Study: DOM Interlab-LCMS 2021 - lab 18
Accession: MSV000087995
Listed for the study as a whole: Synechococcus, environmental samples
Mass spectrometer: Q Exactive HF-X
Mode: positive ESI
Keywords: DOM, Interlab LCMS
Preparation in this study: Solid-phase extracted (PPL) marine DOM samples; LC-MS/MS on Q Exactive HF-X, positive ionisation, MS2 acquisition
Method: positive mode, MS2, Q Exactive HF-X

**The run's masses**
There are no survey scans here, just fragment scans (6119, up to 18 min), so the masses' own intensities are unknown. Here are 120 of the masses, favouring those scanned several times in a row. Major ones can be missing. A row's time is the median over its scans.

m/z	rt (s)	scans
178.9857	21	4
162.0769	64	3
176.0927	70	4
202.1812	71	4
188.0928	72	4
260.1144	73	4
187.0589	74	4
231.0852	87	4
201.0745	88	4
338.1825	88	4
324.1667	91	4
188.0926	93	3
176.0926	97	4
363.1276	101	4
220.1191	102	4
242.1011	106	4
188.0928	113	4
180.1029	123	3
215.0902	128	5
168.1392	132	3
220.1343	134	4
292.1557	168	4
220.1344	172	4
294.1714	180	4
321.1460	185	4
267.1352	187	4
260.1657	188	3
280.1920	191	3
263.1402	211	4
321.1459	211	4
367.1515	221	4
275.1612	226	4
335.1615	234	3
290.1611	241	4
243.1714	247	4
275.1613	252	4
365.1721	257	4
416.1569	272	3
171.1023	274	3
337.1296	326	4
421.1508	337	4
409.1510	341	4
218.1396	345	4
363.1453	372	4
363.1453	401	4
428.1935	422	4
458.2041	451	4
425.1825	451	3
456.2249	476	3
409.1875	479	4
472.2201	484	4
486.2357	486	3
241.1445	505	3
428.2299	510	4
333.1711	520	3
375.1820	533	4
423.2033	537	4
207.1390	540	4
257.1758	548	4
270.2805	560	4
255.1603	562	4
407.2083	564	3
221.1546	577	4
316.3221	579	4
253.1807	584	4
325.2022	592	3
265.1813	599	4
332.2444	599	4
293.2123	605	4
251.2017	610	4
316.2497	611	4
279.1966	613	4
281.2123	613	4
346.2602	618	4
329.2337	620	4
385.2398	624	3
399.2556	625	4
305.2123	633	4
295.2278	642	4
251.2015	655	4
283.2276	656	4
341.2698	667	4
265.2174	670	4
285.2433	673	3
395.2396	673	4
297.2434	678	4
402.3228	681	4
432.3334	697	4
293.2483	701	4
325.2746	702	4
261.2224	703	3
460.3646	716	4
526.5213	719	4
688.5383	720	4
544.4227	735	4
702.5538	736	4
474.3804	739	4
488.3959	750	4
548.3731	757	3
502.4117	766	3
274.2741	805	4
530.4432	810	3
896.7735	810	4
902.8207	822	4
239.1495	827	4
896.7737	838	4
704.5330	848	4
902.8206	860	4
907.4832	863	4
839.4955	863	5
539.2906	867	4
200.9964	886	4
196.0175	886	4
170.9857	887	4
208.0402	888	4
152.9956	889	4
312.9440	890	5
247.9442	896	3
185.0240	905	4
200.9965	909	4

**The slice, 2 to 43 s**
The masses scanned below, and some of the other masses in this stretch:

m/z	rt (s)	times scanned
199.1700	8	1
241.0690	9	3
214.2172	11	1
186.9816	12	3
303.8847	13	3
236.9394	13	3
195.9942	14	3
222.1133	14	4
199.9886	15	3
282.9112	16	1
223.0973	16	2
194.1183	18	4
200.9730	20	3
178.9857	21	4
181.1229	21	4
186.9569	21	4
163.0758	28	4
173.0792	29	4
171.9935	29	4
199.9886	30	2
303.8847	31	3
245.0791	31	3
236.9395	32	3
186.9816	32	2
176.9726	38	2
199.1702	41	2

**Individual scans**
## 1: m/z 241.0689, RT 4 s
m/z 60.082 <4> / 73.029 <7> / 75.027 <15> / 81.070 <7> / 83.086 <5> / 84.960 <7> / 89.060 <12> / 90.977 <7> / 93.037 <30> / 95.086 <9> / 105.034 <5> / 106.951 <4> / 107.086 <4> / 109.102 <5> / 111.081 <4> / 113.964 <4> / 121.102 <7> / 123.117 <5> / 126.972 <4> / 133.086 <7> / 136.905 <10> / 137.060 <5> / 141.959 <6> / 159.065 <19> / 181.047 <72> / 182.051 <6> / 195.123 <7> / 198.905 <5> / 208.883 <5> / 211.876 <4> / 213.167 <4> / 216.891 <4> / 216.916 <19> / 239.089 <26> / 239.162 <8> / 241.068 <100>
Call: C9H14NaO6+; most likely C9H14O6 as [M+Na]+. No structure assigned. (p = 0.97).
Candidates for C9H14O6 [M+Na]+, with the chance of each: triacetin, CC(=O)OCC(COC(C)=O)OC(C)=O (16%); not listed (84%)
Annotated peaks: 241.068 precursor; 181.047 C7H10NaO4+ (C2H4O2 lost); 159.065 C7H11O4+ (C2H3NaO2 lost); 137.060 C8H9O2+; 133.086 C6H13O3+ (C3HNaO3 lost); 111.081 C7H11O+ (C2H3NaO5 lost); 105.034 C7H5O+; 95.086 C7H11+ (C2H3NaO6 lost); 89.060 C4H9O2+ (C5H5NaO4 lost); 83.086 C6H11+ (C3H3NaO6 lost); 81.070 C6H9+ (C3H5NaO6 lost); 73.029 C3H5O2+ (C6H9NaO4 lost)

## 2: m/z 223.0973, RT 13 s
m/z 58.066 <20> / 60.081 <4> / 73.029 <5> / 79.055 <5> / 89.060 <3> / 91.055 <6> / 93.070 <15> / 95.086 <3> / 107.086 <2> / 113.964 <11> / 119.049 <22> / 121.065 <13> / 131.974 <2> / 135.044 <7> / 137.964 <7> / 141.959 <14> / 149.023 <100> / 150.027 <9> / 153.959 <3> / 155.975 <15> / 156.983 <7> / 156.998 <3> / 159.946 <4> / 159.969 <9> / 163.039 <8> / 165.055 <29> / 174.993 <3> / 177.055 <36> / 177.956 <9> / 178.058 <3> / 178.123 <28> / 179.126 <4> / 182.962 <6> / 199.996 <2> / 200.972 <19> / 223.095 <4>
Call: C12H15O4+; most likely C12H14O4 as [M+H]+. No structure assigned. (p = 0.96).
Annotated peaks: 223.095 precursor; 177.055 C10H9O3+ (C2H6O lost); 165.055 C9H9O3+ (C3H6O lost); 163.039 C9H7O3+ (C3H8O lost); 149.023 C8H5O3+ (C4H10O lost); 135.044 C8H7O2+ (C4H8O2 lost); 121.065 C8H9O+ (C4H6O3 lost); 119.049 C8H7O+ (C4H8O3 lost); 93.070 C7H9+ (C5H6O4 lost); 91.055 C7H7+ (C5H8O4 lost); 79.055 C6H7+ (C6H8O4 lost); 73.029 C3H5O2+ (C9H10O2 lost)

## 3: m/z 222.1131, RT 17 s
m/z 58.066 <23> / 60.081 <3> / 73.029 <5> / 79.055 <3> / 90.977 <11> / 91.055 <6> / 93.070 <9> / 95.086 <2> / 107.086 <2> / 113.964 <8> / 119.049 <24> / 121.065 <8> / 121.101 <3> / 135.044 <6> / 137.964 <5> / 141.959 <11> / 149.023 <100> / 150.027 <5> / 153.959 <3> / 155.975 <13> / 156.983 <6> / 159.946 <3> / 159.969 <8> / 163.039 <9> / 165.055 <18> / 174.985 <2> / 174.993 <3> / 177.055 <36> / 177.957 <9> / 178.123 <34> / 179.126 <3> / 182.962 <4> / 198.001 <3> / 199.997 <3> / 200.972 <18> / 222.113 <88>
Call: The ion is C12H16NO3+. (p = 1.00).
Candidates for C12H16NO3 [M]+, with the chance of each: C[N+](C)(C)CC(=O)c1ccc(C(=O)O)cc1 (in silico) (10%); [2-(1,3-benzodioxol-5-yl)-2-oxoethyl]-trimethylazanium, C[N+](C)(C)CC(=O)c1ccc2c(c1)OCO2 (3%); not listed (87%)
Annotated peaks: 222.113 precursor; 178.123 C11H16NO+ (CO2 lost); 177.055 C10H9O3+ (C2H7N lost); 165.055 C9H9O3+ (C3H7N lost); 163.039 C9H7O3+ (C3H9N lost); 149.023 C8H5O3+ (C4H11N lost); 135.044 C8H7O2+ (C4H9NO lost); 121.065 C8H9O+ (C4H7NO2 lost); 119.049 C8H7O+ (C4H9NO2 lost); 93.070 C7H9+ (C5H7NO3 lost); 91.055 C7H7+ (C5H9NO3 lost); 73.029 C3H5O2+ (C9H11NO lost); 58.066 C3H8N+ (C9H8O3 lost)

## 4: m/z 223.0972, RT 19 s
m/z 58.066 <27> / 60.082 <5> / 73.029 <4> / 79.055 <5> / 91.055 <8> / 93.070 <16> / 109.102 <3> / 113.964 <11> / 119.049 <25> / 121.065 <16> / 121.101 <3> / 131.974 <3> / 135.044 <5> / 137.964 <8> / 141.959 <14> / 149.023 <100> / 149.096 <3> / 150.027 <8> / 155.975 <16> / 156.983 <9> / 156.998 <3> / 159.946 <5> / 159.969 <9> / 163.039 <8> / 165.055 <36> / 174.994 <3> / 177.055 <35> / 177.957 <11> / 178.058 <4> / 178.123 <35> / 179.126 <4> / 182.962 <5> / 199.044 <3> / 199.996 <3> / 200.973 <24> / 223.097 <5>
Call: C12H15O4+; most likely C12H14O4 as [M+H]+. No structure assigned. (p = 0.96).
Annotated peaks: 223.097 precursor; 177.055 C10H9O3+ (C2H6O lost); 165.055 C9H9O3+ (C3H6O lost); 163.039 C9H7O3+ (C3H8O lost); 149.023 C8H5O3+ (C4H10O lost); 135.044 C8H7O2+ (C4H8O2 lost); 121.065 C8H9O+ (C4H6O3 lost); 119.049 C8H7O+ (C4H8O3 lost); 93.070 C7H9+ (C5H6O4 lost); 91.055 C7H7+ (C5H8O4 lost); 79.055 C6H7+ (C6H8O4 lost); 73.029 C3H5O2+ (C9H10O2 lost)

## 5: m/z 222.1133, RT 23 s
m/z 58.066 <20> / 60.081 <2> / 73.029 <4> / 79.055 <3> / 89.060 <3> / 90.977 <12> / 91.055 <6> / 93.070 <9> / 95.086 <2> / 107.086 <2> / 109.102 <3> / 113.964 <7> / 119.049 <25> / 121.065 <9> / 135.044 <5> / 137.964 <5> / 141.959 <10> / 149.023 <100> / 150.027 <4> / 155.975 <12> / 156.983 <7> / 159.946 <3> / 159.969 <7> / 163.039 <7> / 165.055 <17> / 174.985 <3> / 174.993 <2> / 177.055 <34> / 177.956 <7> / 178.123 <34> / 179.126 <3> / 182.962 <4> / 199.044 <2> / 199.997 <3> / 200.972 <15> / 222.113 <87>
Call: The ion is C12H16NO3+. (p = 1.00).
Candidates for C12H16NO3 [M]+, with the chance of each: C[N+](C)(C)CC(=O)c1ccc(C(=O)O)cc1 (in silico) (10%); [2-(1,3-benzodioxol-5-yl)-2-oxoethyl]-trimethylazanium, C[N+](C)(C)CC(=O)c1ccc2c(c1)OCO2 (3%); not listed (87%)
Annotated peaks: 222.113 precursor; 178.123 C11H16NO+ (CO2 lost); 177.055 C10H9O3+ (C2H7N lost); 165.055 C9H9O3+ (C3H7N lost); 163.039 C9H7O3+ (C3H9N lost); 149.023 C8H5O3+ (C4H11N lost); 135.044 C8H7O2+ (C4H9NO lost); 121.065 C8H9O+ (C4H7NO2 lost); 119.049 C8H7O+ (C4H9NO2 lost); 93.070 C7H9+ (C5H7NO3 lost); 91.055 C7H7+ (C5H9NO3 lost); 73.029 C3H5O2+ (C9H11NO lost); 58.066 C3H8N+ (C9H8O3 lost)

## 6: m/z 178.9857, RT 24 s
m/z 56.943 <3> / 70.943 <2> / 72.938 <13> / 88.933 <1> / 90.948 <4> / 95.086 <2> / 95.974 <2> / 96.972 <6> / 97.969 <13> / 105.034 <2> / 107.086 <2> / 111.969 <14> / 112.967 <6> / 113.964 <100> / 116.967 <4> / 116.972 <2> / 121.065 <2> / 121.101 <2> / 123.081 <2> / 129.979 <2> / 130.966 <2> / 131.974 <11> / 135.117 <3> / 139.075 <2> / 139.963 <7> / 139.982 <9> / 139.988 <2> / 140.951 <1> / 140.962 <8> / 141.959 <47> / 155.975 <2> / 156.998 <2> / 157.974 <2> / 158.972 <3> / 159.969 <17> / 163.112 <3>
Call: Likely inorganic or metal-containing ion. (p = 0.80)

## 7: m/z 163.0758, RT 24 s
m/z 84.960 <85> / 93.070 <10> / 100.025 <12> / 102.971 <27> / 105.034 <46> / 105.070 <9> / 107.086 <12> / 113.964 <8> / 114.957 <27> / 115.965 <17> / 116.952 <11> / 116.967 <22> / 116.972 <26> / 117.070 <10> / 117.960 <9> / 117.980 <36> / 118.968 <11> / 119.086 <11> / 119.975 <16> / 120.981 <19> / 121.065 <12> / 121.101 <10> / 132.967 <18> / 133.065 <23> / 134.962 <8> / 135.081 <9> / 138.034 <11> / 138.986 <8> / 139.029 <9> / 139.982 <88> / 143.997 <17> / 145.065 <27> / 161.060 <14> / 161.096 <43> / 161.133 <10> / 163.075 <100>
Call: C10H11O2+; most likely C10H10O2 as [M+H]+. No structure assigned. Much of the strong signal is not assigned to this ion.

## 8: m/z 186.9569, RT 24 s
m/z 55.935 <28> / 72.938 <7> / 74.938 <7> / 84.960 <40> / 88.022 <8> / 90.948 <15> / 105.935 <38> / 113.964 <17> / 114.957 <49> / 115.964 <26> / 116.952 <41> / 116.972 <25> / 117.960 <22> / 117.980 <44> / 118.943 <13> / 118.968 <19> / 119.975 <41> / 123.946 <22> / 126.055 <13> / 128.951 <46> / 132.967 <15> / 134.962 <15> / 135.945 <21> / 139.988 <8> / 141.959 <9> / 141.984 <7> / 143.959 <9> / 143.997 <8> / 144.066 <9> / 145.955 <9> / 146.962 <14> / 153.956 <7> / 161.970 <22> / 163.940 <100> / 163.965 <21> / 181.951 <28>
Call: Likely inorganic or metal-containing ion. (p = 0.80)

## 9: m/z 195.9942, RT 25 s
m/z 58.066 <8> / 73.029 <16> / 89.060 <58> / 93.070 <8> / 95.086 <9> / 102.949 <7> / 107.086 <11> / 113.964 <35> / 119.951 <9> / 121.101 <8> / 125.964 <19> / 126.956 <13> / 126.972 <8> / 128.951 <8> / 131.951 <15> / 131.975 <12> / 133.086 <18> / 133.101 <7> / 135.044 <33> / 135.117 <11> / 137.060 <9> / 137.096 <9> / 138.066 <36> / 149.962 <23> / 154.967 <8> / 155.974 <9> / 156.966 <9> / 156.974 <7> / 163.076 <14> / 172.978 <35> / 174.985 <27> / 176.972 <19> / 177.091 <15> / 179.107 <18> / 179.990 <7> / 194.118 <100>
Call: Formula: undetermined. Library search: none.

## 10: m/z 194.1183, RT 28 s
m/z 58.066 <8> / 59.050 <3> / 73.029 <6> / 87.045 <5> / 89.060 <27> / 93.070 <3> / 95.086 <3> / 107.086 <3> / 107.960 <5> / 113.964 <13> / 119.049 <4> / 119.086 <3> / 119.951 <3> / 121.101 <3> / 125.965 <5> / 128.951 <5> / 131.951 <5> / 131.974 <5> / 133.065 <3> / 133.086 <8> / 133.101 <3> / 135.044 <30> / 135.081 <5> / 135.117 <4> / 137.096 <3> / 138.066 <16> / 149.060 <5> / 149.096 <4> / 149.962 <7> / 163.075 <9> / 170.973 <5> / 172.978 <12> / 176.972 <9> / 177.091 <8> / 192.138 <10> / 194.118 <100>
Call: C11H16NO2+; most likely C11H15NO2 as [M+H]+. No structure assigned. (p = 0.80).
Candidates for C11H15NO2 [M+H]+, with the chance of each: 1,3-Benzodioxolylbutanamine, CCC(N)Cc1ccc2c(c1)OCO2 (6%); CNC(C)Cc1cccc(C(=O)O)c1 (in silico) (5%); 3,4-Methylenedioxy-N-methylamphetamine (MDMA), CNC(C)Cc1ccc2c(c1)OCO2 (4%); not listed (85%)
Annotated peaks: 194.118 precursor; 177.091 C11H13O2+ (NH3 lost); 163.075 C10H11O2+ (CH5N lost); 149.096 C10H13O+ (CH3NO lost); 149.060 C9H9O2+ (C2H7N lost); 137.096 C9H13O+ (C2H3NO lost); 135.117 C10H15+ (CHNO2 lost); 135.081 C9H11O+ (C2H5NO lost); 135.044 C8H7O2+ (C3H9N lost); 133.101 C10H13+ (CH3NO2 lost); 133.065 C9H9O+ (C2H7NO lost); 121.101 C9H13+ (C2H3NO2 lost); 119.086 C9H11+ (C2H5NO2 lost); 119.049 C8H7O+ (C3H9NO lost); 107.086 C8H11+ (C3H5NO2 lost); 95.086 C7H11+ (C4H5NO2 lost); 93.070 C7H9+ (C4H7NO2 lost); 87.045 C4H7O2+ (C7H9N lost); 73.029 C3H5O2+ (C8H11N lost); 59.050 C3H7O+ (C8H9NO lost); 58.066 C3H8N+ (C8H8O2 lost)

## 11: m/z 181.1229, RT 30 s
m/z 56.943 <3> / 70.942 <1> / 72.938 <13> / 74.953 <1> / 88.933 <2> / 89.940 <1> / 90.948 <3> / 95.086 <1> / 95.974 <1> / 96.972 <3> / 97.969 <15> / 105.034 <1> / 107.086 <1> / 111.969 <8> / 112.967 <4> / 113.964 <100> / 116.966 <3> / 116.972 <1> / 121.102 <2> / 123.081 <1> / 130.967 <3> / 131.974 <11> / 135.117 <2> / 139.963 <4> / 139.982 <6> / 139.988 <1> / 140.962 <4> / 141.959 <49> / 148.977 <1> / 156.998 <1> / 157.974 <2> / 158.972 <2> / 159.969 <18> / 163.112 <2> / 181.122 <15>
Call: Ion formula probably C11H17O2+. The call may need more than this one scan. Much of the strong signal is not assigned to this ion.

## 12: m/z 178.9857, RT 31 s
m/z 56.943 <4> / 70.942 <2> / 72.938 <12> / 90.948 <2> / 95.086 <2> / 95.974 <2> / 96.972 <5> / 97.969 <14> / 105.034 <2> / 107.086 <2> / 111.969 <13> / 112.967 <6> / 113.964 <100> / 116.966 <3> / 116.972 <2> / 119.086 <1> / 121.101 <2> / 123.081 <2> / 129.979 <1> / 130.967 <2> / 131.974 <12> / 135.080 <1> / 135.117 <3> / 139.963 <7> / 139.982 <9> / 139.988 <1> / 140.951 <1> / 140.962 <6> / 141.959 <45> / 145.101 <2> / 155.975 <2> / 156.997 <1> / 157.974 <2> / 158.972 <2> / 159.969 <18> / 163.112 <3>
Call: Likely inorganic or metal-containing ion. (p = 0.80)

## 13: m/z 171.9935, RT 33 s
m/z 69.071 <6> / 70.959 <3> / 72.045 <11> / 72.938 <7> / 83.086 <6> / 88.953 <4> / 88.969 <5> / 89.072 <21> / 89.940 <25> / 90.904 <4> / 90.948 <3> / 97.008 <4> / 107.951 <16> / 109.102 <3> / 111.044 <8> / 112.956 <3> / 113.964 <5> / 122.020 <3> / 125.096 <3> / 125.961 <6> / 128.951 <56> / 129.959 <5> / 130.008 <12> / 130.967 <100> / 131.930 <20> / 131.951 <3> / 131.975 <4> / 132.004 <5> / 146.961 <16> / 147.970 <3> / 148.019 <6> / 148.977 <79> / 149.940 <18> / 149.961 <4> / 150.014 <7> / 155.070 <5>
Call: Likely inorganic or metal-containing ion. (p = 0.80)

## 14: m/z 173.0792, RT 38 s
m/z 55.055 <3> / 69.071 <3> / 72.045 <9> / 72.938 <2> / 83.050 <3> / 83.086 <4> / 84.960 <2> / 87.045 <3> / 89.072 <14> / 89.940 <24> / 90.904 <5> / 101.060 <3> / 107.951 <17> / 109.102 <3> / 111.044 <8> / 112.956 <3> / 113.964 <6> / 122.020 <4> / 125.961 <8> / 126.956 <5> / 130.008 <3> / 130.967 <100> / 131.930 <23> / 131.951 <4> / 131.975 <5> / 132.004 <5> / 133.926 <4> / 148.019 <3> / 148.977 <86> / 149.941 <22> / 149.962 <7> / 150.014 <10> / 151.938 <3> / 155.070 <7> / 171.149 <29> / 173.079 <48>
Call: Ion formula probably C6H14NaO4+. The call may need more than this one scan. Much of the strong signal is not assigned to this ion.

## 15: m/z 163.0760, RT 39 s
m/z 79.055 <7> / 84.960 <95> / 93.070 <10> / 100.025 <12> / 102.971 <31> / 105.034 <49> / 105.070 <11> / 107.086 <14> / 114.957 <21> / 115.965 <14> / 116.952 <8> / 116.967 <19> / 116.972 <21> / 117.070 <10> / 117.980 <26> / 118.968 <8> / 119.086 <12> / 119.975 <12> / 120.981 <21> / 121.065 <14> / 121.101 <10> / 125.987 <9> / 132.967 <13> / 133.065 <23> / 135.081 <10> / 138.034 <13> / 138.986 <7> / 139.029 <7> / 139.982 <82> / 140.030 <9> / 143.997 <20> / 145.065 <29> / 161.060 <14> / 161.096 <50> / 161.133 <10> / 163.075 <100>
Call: C10H11O2+; most likely C10H10O2 as [M+H]+. No structure assigned.

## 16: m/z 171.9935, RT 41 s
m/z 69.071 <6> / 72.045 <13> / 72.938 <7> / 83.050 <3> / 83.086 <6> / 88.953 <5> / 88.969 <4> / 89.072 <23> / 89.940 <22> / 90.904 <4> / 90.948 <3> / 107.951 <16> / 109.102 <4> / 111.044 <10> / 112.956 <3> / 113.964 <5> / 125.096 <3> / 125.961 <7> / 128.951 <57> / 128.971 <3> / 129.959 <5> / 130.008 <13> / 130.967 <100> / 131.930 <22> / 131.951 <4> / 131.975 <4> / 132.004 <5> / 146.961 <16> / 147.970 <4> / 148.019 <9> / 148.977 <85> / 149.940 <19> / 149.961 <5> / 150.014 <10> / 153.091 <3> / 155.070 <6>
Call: Likely inorganic or metal-containing ion. (p = 0.80)

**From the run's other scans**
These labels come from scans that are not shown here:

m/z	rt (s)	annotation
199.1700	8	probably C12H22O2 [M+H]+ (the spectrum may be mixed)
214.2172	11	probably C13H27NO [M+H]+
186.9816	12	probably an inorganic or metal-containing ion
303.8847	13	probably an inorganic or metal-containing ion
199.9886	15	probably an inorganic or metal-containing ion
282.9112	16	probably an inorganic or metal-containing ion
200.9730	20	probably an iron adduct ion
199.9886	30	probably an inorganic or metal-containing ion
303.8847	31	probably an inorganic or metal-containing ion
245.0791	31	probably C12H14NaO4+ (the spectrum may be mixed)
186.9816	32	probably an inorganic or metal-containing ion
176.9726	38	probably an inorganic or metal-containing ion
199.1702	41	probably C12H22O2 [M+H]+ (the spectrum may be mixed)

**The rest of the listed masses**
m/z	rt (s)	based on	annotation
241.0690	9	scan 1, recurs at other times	probably C9H14O6 [M+Na]+ (perhaps background, or a peak's tail)
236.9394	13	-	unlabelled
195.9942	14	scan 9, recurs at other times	unlabelled (perhaps background, or a peak's tail)
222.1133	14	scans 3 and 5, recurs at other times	C12H16NO3+ (perhaps background, or a peak's tail)
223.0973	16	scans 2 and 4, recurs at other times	probably C12H14O4 [M+H]+ (perhaps background, or a peak's tail)
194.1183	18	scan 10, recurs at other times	probably C11H15NO2 [M+H]+ (perhaps background, or a peak's tail)
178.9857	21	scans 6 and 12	probably an inorganic or metal-containing ion
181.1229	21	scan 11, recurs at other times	tentatively C11H17O2+ (the spectrum may be mixed) (perhaps background, or a peak's tail)
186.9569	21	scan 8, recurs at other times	probably an inorganic or metal-containing ion (perhaps background, or a peak's tail)
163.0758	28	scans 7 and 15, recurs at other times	probably C10H10O2 [M+H]+ (the spectrum may be mixed) (perhaps background, or a peak's tail)
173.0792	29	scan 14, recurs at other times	tentatively C6H14NaO4+ (the spectrum may be mixed) (perhaps background, or a peak's tail)
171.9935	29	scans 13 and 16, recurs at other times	probably an inorganic or metal-containing ion (perhaps background, or a peak's tail)
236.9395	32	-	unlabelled